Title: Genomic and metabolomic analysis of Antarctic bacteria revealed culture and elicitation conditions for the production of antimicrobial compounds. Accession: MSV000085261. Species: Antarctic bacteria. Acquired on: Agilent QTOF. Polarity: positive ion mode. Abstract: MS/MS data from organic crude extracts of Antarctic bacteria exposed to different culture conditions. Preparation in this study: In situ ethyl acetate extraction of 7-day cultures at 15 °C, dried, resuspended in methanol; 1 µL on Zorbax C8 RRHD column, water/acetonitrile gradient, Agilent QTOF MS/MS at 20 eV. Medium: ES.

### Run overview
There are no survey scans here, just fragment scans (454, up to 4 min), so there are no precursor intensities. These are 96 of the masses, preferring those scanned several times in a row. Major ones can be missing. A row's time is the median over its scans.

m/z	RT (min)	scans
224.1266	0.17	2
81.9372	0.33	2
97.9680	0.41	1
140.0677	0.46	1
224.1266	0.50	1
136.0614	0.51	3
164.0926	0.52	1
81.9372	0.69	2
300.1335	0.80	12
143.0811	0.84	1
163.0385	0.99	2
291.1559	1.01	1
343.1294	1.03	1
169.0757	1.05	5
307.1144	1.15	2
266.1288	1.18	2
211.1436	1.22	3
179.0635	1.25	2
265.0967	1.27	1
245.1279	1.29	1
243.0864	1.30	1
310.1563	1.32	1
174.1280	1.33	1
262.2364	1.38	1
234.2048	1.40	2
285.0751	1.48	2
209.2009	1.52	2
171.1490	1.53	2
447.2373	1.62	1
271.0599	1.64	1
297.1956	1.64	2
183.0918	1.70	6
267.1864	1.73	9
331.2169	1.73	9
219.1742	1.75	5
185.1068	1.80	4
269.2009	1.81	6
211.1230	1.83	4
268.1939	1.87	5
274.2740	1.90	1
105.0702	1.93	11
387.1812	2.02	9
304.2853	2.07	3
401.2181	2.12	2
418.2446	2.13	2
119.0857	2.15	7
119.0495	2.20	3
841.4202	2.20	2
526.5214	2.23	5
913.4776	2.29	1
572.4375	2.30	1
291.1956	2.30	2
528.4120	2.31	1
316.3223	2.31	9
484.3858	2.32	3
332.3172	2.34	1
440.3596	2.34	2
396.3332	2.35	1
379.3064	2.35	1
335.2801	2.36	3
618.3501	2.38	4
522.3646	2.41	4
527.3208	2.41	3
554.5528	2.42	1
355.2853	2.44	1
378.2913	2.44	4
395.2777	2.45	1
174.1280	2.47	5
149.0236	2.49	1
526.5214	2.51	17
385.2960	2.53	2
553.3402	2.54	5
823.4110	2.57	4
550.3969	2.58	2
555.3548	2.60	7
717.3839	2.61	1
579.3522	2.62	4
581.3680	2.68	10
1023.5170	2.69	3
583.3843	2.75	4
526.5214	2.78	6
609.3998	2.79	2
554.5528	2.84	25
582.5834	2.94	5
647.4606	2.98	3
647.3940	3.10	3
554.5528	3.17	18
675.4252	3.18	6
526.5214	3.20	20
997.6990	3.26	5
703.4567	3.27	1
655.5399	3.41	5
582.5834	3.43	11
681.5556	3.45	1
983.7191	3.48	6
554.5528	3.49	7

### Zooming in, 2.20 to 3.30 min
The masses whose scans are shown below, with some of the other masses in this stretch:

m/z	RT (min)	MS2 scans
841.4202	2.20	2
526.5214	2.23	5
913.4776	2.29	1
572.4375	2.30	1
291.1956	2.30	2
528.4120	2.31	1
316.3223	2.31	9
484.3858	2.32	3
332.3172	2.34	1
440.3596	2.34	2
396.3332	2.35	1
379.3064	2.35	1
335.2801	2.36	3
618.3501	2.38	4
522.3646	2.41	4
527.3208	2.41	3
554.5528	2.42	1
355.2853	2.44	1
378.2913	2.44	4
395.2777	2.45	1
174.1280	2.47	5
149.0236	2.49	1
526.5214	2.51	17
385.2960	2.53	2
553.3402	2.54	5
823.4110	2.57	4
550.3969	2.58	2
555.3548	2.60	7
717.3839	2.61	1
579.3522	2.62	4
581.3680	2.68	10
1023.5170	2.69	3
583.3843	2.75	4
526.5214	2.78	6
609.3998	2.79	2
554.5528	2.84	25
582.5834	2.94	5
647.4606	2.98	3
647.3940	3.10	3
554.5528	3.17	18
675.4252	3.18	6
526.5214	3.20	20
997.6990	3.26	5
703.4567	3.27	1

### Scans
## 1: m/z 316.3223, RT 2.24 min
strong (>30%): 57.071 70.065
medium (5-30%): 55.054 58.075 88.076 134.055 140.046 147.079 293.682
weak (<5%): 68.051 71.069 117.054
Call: [M+H]+ of C19H41NO2; a weak lead is 2-[2-hydroxyethyl(pentadecyl)amino]ethanol, CCCCCCCCCCCCCCCN(CCO)CCO or something close to it. Class: Organonitrogen compounds.
Peak assignments: m/z 88.076 C4H10NO+; m/z 70.065 C4H8N+; m/z 57.071 C4H9+; m/z 55.054 C4H7+

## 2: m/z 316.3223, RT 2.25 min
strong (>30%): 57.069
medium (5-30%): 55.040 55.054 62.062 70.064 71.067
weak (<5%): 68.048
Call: [M+H]+ of C19H41NO2; a weak lead is 2-[2-hydroxyethyl(pentadecyl)amino]ethanol, CCCCCCCCCCCCCCCN(CCO)CCO or something close to it.
Peak assignments: m/z 70.064 C4H8N+; m/z 57.069 C4H9+; m/z 55.054 C4H7+

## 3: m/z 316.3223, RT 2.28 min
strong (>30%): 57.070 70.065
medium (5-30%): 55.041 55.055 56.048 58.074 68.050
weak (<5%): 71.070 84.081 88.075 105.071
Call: [M+H]+ of C19H41NO2; a weak lead is 2-[2-hydroxyethyl(pentadecyl)amino]ethanol, CCCCCCCCCCCCCCCN(CCO)CCO or something close to it. Class: Organonitrogen compounds.
Peak assignments: m/z 88.075 C4H10NO+; m/z 84.081 C5H10N+; m/z 70.065 C4H8N+; m/z 68.050 C4H6N+; m/z 57.070 C4H9+; m/z 56.048 C3H6N+; m/z 55.055 C4H7+

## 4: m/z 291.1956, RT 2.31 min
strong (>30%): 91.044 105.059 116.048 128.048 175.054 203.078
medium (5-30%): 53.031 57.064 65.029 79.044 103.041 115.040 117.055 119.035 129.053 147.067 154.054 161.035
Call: Best ion formula, uncertain: C18H27O3+. This scan alone may not settle the call. Much of the strong signal is not assigned to this ion.

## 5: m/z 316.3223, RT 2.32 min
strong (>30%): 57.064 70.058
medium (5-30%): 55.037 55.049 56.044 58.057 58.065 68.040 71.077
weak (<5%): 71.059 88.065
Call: Best ion formula, uncertain: C19H42NO2+. This scan alone may not settle the call. Much of the strong signal is not assigned to this ion.

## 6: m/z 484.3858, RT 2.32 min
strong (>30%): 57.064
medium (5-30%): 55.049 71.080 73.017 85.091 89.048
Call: Best ion formula, uncertain: C24H54NO8+. This scan alone may not settle the call. Much of the strong signal is not assigned to this ion.

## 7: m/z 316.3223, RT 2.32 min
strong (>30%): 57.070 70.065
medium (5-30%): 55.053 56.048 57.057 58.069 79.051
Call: [M+H]+ of C19H41NO2; a weak lead is 2-[2-hydroxyethyl(pentadecyl)amino]ethanol, CCCCCCCCCCCCCCCN(CCO)CCO or something close to it. Class: Organonitrogen compounds.
Peak assignments: m/z 70.065 C4H8N+; m/z 57.070 C4H9+; m/z 56.048 C3H6N+; m/z 55.053 C4H7+

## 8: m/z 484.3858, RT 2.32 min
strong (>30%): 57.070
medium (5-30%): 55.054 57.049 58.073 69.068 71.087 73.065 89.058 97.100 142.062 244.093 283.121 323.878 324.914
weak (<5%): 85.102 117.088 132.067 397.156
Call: C24H54NO8+; most likely C24H50O8 as [M+NH4]+. No structure assigned. Class: Organooxygen compounds.
Peak assignments: m/z 97.100 C7H13+; m/z 89.058 C4H9O2+; m/z 73.065 C4H9O+; m/z 71.087 C5H11+; m/z 57.070 C4H9+; m/z 55.054 C4H7+
Candidates for C24H50O8 [M+NH4]+, with the chance of each: CCCCCCCCCCOCCOCCOCCOCCOCCOCCOCCO 44%; CC(C)CCCCCCCOCCOCCOCCOCCOCCOCCOCCO 5%; CCCCCCOCCOCCOCCOCCOCCOCCOCCOCCCC 3%; something else 48%

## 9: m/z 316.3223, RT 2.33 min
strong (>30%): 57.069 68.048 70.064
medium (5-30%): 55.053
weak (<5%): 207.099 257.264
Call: [M+H]+ of C19H41NO2; a weak lead is 2-[2-hydroxyethyl(pentadecyl)amino]ethanol, CCCCCCCCCCCCCCCN(CCO)CCO or something close to it. Class: Organonitrogen compounds.
Peak assignments: m/z 70.064 C4H8N+; m/z 68.048 C4H6N+; m/z 57.069 C4H9+; m/z 55.053 C4H7+

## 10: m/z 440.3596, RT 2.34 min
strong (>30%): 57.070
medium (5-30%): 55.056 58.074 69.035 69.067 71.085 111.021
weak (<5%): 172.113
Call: C22H50NO7+; most likely C22H46O7 as [M+NH4]+. No structure assigned. Class: Organooxygen compounds.
Peak assignments: m/z 71.085 C5H11+; m/z 57.070 C4H9+
Candidates for C22H46O7 [M+NH4]+, with the chance of each: CCCCCCCCCCOCCOCCOCCOCCOCCOCCO 50%; something else 50%

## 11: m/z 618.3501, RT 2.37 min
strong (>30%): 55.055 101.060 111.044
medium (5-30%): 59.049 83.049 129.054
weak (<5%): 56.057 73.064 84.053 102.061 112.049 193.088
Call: Low-mass fragments fit 59.049 C3H7O+, 55.055 C4H7+.

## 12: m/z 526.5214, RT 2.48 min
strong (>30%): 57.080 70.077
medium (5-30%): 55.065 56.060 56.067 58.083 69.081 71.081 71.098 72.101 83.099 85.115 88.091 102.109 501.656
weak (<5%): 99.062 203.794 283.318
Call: Composition C33H68NO3+; not identified further. This scan alone may not settle the call. Much of the strong signal is not assigned to this ion.

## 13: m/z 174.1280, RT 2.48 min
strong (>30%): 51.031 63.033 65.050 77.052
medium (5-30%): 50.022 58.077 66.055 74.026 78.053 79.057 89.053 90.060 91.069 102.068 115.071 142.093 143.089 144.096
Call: Composition C12H16N+; not identified further. This scan alone may not settle the call. Much of the strong signal is not assigned to this ion.

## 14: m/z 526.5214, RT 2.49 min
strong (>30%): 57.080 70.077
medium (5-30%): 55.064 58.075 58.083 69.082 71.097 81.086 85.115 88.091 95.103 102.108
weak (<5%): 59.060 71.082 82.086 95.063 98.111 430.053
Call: Composition C33H68NO3+; not identified further. This scan alone may not settle the call. Much of the strong signal is not assigned to this ion.

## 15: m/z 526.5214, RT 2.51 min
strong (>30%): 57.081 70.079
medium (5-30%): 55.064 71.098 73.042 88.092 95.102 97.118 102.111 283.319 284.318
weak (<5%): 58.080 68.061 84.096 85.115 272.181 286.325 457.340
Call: Composition C33H68NO3+; not identified further. This scan alone may not settle the call. Much of the strong signal is not assigned to this ion.

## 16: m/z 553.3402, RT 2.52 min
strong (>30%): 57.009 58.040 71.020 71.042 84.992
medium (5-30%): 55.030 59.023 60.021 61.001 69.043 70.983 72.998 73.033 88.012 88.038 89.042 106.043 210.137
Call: Low-mass fragments fit 88.038 C3H6NO2+, 69.043 C3H5N2+, 55.030 C2H3N2+.

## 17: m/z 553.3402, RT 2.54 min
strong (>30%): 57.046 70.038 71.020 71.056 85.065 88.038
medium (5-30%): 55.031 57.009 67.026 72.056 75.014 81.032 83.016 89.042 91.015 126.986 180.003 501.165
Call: Low-mass fragments fit 88.038 C3H6NO2+, 57.046 C2H5N2+.

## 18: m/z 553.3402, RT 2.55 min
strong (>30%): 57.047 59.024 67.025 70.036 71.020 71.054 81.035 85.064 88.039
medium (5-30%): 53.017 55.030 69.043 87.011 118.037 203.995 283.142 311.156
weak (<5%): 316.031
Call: Low-mass fragments fit 88.039 C3H6NO2+, 55.030 C2H3N2+.

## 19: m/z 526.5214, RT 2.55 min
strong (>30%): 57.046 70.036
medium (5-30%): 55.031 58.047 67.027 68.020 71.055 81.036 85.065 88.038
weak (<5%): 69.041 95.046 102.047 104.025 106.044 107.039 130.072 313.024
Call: Composition C33H68NO3+; not identified further. This scan alone may not settle the call. Much of the strong signal is not assigned to this ion.

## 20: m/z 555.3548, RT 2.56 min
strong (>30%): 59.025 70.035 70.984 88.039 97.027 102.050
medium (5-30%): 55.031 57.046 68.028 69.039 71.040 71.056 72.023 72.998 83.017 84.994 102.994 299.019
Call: Low-mass fragments fit 88.039 C3H6NO2+, 57.046 C2H5N2+.

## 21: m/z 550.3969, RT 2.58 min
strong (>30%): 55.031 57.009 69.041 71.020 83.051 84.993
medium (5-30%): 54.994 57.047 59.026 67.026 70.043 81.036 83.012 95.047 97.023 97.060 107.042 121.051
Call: Best ion formula, uncertain: C28H56NO9+. This scan alone may not settle the call. Much of the strong signal is not assigned to this ion.

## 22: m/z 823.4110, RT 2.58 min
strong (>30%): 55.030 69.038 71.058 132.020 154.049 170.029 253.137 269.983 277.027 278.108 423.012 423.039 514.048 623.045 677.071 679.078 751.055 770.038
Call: Low-mass fragments fit 55.030 C2H3N2+.

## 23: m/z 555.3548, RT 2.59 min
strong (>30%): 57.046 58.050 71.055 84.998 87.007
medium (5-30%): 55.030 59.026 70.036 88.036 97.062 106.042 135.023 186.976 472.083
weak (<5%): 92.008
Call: Low-mass fragments fit 87.007 C3H3O3+, 57.046 C2H5N2+, 55.030 C2H3N2+.

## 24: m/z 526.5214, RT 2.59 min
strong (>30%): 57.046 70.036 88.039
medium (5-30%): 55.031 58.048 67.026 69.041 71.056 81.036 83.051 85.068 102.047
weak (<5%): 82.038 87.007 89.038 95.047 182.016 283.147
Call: Composition C33H68NO3+; not identified further. This scan alone may not settle the call. Much of the strong signal is not assigned to this ion.

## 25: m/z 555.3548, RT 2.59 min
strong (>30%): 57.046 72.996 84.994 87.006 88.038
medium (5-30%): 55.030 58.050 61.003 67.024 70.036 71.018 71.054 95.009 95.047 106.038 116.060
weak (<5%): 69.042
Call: Low-mass fragments fit 88.038 C3H6NO2+, 55.030 C2H3N2+.

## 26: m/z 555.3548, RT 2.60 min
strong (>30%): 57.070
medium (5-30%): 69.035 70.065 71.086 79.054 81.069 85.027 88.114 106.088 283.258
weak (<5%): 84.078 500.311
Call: Low-mass fragments fit 71.086 C5H11+, 70.065 C4H8N+, 57.070 C4H9+. Possible markers: 70.065 (proline immonium).

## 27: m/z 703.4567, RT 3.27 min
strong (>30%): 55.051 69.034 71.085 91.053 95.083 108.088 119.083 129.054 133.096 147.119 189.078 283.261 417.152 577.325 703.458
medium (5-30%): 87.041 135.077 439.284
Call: Low-mass fragments fit 133.096 C5H13N2O2+, 71.085 C5H11+.

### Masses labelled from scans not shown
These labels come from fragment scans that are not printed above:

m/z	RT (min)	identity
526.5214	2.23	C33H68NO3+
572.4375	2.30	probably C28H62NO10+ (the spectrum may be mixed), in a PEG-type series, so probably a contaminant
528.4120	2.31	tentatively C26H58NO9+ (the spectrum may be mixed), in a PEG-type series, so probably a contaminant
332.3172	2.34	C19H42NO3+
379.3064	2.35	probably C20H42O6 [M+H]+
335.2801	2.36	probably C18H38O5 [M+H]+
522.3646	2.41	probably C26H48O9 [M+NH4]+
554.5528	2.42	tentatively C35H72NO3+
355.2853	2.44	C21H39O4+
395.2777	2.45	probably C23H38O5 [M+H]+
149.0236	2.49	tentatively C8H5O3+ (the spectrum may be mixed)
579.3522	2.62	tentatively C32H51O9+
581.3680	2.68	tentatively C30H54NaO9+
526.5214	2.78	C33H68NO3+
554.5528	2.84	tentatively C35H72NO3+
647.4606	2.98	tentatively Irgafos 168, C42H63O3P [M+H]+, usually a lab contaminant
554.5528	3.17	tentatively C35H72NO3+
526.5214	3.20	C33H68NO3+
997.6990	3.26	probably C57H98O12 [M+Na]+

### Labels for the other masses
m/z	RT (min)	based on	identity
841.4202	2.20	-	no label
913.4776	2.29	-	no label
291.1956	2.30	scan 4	tentatively C18H27O3+ (the spectrum may be mixed)
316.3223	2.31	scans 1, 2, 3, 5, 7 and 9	tentatively 2-[2-hydroxyethyl(pentadecyl)amino]ethanol or an isomer, C19H41NO2 [M+H]+, usually a lab contaminant
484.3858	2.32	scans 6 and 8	probably C24H50O8 [M+NH4]+, in a PEG-type series, so probably a contaminant
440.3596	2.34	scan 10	probably C22H46O7 [M+NH4]+, in a PEG-type series, so probably a contaminant
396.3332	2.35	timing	probably [M+NH4]+ of the molecule that gives 379.3064 (C20H42O6)
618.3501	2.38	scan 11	no label
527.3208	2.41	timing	probably [M+Na]+ of the molecule that gives 522.3646 (C26H48O9)
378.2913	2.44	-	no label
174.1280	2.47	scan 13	probably C12H16N+ (the spectrum may be mixed)
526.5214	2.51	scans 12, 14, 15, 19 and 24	probably C33H68NO3+ (the spectrum may be mixed)
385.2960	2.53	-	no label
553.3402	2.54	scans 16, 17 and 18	no label
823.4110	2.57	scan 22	no label
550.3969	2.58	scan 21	tentatively C28H56NO9+ (the spectrum may be mixed)
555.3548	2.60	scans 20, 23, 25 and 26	no label
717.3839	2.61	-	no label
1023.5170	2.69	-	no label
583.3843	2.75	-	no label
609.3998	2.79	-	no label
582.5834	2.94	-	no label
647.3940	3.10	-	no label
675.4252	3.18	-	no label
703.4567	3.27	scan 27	no label

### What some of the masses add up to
- At 2.35 min, 2 masses probably come from one molecule, C20H42O6: 379.3064 [M+H]+ and 396.3332 [M+NH4]+.
- At 2.41 min, 2 masses probably come from one molecule, C26H48O9: 522.3646 [M+NH4]+ and 527.3208 [M+Na]+.